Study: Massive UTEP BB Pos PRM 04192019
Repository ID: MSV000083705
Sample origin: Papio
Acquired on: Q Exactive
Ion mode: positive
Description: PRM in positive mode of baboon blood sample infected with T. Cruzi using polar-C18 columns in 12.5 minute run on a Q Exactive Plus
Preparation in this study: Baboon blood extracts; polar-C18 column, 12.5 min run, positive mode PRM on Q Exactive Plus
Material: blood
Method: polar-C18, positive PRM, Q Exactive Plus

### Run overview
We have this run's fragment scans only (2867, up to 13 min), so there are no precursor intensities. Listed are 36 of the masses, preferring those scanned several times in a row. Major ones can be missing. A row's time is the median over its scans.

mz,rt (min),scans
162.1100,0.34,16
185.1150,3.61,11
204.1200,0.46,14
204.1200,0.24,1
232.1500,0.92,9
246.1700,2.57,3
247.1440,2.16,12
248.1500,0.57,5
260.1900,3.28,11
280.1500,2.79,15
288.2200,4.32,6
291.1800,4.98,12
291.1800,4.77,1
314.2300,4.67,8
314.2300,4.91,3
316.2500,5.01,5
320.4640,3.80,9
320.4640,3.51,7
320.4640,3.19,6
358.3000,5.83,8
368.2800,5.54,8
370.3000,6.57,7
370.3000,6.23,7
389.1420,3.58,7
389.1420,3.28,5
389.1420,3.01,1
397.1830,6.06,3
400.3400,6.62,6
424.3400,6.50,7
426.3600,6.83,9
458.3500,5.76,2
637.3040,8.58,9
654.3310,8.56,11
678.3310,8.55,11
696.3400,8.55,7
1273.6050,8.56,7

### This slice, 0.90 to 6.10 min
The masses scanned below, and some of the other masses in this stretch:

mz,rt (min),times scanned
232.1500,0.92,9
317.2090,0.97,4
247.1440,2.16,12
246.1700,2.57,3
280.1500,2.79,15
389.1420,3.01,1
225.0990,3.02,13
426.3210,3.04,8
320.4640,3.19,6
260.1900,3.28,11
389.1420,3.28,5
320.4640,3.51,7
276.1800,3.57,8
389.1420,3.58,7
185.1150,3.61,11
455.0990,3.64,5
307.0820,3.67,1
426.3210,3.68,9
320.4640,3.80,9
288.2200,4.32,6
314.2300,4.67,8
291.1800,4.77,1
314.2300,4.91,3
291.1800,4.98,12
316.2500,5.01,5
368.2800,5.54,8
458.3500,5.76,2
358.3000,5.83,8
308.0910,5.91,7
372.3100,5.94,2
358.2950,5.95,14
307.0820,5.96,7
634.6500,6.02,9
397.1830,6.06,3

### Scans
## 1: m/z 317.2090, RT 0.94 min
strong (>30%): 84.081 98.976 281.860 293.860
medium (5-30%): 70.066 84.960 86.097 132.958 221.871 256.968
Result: Best ion formula, uncertain: C15H29N2O5+. A better scan would help confirm this.

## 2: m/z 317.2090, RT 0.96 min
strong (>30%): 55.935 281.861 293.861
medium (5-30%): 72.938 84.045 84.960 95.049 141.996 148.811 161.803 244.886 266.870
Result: Best ion formula, uncertain: C15H29N2O5+. A better scan would help confirm this.

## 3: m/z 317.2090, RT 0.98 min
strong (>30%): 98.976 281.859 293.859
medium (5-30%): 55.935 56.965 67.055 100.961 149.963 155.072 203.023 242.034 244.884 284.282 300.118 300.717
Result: Best ion formula, uncertain: C15H29N2O5+. A better scan would help confirm this.

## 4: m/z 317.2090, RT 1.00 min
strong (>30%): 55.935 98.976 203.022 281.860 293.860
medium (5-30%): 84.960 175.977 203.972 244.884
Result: Best ion formula, uncertain: C15H29N2O5+. A better scan would help confirm this.

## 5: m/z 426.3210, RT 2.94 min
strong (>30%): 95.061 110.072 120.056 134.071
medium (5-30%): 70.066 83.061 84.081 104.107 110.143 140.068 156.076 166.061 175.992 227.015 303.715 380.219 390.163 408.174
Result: Fragments with one fitting formula: 104.107 C5H14NO+, 95.061 C5H7N2+, 84.081 C5H10N+, 83.061 C4H7N2+, 70.066 C4H8N+.

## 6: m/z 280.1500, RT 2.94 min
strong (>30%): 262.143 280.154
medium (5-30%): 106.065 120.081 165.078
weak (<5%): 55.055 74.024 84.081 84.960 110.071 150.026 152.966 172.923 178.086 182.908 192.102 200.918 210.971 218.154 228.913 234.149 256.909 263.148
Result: Reads as inorganic or metal-containing ion. A better scan would help confirm this. (p = 0.78)

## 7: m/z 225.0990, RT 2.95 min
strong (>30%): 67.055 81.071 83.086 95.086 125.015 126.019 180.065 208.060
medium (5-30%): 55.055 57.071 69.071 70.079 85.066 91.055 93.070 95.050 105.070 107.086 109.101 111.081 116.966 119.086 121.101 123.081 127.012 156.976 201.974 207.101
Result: Fragments with one fitting formula: 126.019 C5H4NO3+, 121.101 C9H13+, 119.086 C9H11+, 109.101 C8H13+, 107.086 C8H11+, 105.070 C8H9+, 95.086 C7H11+, 93.070 C7H9+, 91.055 C7H7+, 83.086 C6H11+, 81.071 C6H9+, 69.071 C5H9+, 67.055 C5H7+, 57.071 C4H9+, 55.055 C4H7+. Possible markers: 91.055 (benzyl or tropylium).

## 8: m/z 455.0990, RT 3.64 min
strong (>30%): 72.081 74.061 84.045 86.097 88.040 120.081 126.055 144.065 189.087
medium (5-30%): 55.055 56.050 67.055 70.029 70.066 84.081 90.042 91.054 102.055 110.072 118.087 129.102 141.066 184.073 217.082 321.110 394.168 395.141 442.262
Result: Fragments with one fitting formula: 118.087 C5H12NO2+, 102.055 C4H8NO2+, 88.040 C3H6NO2+, 86.097 C5H12N+, 84.081 C5H10N+, 84.045 C4H6NO+, 74.061 C3H8NO+, 72.081 C4H10N+, 70.066 C4H8N+, 70.029 C3H4NO+, 67.055 C5H7+, 56.050 C3H6N+, 55.055 C4H7+. Possible markers: 84.081 (lysine or pipecolate immonium), 84.045 (glutamate or glutamine fragment).

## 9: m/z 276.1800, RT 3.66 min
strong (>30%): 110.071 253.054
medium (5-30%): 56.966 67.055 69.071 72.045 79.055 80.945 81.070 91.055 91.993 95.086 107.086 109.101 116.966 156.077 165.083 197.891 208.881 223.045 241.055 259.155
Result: Best ion formula, uncertain: C13H26NO5+. This spectrum alone may not be enough to confirm it.

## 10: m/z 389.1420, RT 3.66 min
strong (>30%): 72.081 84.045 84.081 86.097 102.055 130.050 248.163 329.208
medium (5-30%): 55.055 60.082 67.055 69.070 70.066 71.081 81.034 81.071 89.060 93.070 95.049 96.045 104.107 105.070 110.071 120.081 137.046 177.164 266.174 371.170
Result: Fragments with one fitting formula: 130.050 C5H8NO3+, 120.081 C8H10N+, 105.070 C8H9+, 104.107 C5H14NO+, 102.055 C4H8NO2+, 93.070 C7H9+, 89.060 C4H9O2+, 86.097 C5H12N+, 84.081 C5H10N+, 84.045 C4H6NO+, 81.071 C6H9+, 72.081 C4H10N+, 70.066 C4H8N+, 69.070 C5H9+, 67.055 C5H7+, 60.082 C3H10N+, 55.055 C4H7+. Possible markers: 120.081 (phenylalanine immonium), 89.060 (polyethylene glycol unit), 84.081 (lysine or pipecolate immonium).

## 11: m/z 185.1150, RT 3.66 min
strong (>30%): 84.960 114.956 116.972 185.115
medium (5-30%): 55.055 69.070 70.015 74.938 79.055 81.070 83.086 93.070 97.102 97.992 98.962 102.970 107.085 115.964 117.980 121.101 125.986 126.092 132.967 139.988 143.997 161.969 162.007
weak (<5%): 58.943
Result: Reads as inorganic or metal-containing ion. A better scan would help confirm this. (p = 0.78)

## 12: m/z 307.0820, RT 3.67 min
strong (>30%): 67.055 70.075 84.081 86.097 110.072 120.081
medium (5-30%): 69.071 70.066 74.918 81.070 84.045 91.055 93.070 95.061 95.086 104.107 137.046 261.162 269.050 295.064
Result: Best ion formula, uncertain: C16H11N4O3+. This spectrum alone may not be enough to confirm it.

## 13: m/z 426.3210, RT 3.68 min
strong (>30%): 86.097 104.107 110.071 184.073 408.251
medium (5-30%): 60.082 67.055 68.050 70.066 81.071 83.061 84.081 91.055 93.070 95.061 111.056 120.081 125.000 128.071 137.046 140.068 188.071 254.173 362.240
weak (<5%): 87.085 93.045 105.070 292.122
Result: Fragments with one fitting formula: 120.081 C8H10N+, 111.056 C5H7N2O+, 104.107 C5H14NO+, 95.061 C5H7N2+, 93.070 C7H9+, 91.055 C7H7+, 86.097 C5H12N+, 84.081 C5H10N+, 83.061 C4H7N2+, 81.071 C6H9+, 70.066 C4H8N+, 68.050 C4H6N+, 67.055 C5H7+, 60.082 C3H10N+. Possible markers: 104.107 (choline).

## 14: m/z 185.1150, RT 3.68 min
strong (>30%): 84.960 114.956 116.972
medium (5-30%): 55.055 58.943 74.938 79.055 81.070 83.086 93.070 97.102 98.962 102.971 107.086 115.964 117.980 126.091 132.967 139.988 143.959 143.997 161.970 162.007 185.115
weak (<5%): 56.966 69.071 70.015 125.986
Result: Reads as inorganic or metal-containing ion. A better scan would help confirm this. (p = 0.78)

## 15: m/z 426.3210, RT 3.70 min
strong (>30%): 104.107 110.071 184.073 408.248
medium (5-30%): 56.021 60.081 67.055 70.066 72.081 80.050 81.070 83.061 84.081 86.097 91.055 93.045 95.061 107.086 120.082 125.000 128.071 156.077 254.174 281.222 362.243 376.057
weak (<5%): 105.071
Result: Fragments with one fitting formula: 120.082 C8H10N+, 107.086 C8H11+, 104.107 C5H14NO+, 95.061 C5H7N2+, 91.055 C7H7+, 86.097 C5H12N+, 84.081 C5H10N+, 83.061 C4H7N2+, 81.070 C6H9+, 80.050 C5H6N+, 72.081 C4H10N+, 70.066 C4H8N+, 67.055 C5H7+, 60.081 C3H10N+. Possible markers: 104.107 (choline), 84.081 (lysine or pipecolate immonium).

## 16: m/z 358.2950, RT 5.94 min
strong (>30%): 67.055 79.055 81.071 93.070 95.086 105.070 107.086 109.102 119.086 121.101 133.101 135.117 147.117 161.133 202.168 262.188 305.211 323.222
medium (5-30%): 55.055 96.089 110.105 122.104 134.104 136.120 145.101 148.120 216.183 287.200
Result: Best ion formula, uncertain: C20H40NO4+. A better scan would help confirm this. (p = 0.86).
Peak formulas, by exact mass:
  55.055 = C4H7+
  67.055 = C5H7+
  79.055 = C6H7+
  81.071 = C6H9+
  93.070 = C7H9+
  95.086 = C7H11+
  105.070 = C8H9+
  107.086 = C8H11+
  109.102 = C8H13+
  119.086 = C9H11+
  121.101 = C9H13+
  133.101 = C10H13+
  135.117 = C10H15+
  145.101 = C11H13+
  147.117 = C11H15+
  161.133 = C12H17+

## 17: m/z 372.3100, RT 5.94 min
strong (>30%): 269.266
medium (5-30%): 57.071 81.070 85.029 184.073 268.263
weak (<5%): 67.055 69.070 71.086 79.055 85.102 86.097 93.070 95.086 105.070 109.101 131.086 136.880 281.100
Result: The ion is C21H42NO4+. A better scan would help confirm this.

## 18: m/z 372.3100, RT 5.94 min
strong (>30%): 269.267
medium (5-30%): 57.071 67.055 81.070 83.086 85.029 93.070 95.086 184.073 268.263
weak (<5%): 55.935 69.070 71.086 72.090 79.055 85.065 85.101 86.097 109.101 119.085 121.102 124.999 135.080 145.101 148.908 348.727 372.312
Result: The ion is C21H42NO4+. A better scan would help confirm this.

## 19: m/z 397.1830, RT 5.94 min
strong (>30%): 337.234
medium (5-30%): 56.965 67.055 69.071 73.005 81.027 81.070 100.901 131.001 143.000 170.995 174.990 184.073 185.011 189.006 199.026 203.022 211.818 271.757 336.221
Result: The ion is C18H30NaO8+. A better scan would help confirm this.

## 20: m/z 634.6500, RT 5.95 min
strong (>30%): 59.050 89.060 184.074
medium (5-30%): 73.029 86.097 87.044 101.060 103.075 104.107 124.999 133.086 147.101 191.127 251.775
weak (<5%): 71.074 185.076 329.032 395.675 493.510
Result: Fragments with one fitting formula: 104.107 C5H14NO+, 89.060 C4H9O2+, 87.044 C4H7O2+, 86.097 C5H12N+, 73.029 C3H5O2+, 59.050 C3H7O+. Possible markers: 89.060 (polyethylene glycol unit).

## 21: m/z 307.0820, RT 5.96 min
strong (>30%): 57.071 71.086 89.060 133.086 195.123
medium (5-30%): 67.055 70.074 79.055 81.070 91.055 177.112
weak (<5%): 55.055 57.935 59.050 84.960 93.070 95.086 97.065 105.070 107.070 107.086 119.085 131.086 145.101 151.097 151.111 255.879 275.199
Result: Best ion formula, uncertain: C16H11N4O3+. This spectrum alone may not be enough to confirm it.

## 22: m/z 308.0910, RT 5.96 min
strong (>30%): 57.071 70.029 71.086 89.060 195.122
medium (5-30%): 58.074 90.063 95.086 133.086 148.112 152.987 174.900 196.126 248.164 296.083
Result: [M+Na]+ of C16H15NO4; best candidate, uncertain: Coumarin 343, O=C(O)c1cc2cc3c4c(c2oc1=O)CCCN4CCC3. This ion alone may not settle the call. (p = 0.63).
Peak formulas, by exact mass:
  57.071 = C4H9+
  70.029 = C3H4NO+
  95.086 = C7H11+

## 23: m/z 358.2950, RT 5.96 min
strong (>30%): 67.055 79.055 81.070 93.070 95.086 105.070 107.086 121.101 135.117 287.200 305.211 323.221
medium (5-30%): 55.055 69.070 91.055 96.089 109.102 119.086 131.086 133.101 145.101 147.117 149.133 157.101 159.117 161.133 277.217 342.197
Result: Best ion formula, uncertain: C20H40NO4+. A better scan would help confirm this. (p = 0.89).
Peak formulas, by exact mass:
  55.055 = C4H7+
  67.055 = C5H7+
  69.070 = C5H9+
  79.055 = C6H7+
  81.070 = C6H9+
  91.055 = C7H7+
  93.070 = C7H9+
  95.086 = C7H11+
  105.070 = C8H9+
  107.086 = C8H11+
  109.102 = C8H13+
  119.086 = C9H11+
  121.101 = C9H13+
  131.086 = C10H11+
  133.101 = C10H13+
  135.117 = C10H15+
  145.101 = C11H13+
  147.117 = C11H15+
  149.133 = C11H17+
  157.101 = C12H13+
  159.117 = C12H15+
  161.133 = C12H17+
  277.217 = C18H29O2+

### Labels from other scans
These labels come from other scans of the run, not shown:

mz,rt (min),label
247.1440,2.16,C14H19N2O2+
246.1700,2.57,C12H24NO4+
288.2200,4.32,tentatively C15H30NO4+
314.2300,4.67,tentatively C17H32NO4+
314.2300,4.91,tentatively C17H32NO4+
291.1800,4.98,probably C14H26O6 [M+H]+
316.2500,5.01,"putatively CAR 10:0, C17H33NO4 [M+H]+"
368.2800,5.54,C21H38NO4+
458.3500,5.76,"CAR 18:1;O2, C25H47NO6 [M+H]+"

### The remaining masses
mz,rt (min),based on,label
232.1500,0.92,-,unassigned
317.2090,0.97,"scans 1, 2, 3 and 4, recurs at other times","tentatively C15H29N2O5+ (perhaps background, or a peak's tail)"
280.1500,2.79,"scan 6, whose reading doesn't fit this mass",unassigned
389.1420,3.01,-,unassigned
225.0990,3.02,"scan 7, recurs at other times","unassigned (perhaps background, or a peak's tail)"
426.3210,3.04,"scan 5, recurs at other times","unassigned (perhaps background, or a peak's tail)"
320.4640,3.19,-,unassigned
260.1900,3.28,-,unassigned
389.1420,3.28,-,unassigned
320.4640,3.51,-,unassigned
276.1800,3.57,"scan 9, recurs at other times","tentatively C13H26NO5+ (perhaps background, or a peak's tail)"
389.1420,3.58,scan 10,unassigned
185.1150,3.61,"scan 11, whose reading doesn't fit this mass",unassigned
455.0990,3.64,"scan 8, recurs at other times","unassigned (perhaps background, or a peak's tail)"
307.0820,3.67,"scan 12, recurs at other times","tentatively C16H11N4O3+ (perhaps background, or a peak's tail)"
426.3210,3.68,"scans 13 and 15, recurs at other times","unassigned (perhaps background, or a peak's tail)"
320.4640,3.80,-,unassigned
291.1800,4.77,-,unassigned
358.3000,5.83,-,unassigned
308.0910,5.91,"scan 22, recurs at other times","tentatively Coumarin 343, C16H15NO4 [M+Na]+, usually a lab contaminant (perhaps background, or a peak's tail)"
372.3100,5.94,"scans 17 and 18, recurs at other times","probably C21H42NO4+ (perhaps background, or a peak's tail)"
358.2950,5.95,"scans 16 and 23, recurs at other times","tentatively C20H40NO4+ (perhaps background, or a peak's tail)"
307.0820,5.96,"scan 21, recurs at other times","tentatively C16H11N4O3+ (perhaps background, or a peak's tail)"
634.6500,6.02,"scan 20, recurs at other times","unassigned (perhaps background, or a peak's tail)"
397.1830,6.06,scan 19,probably C18H30NaO8+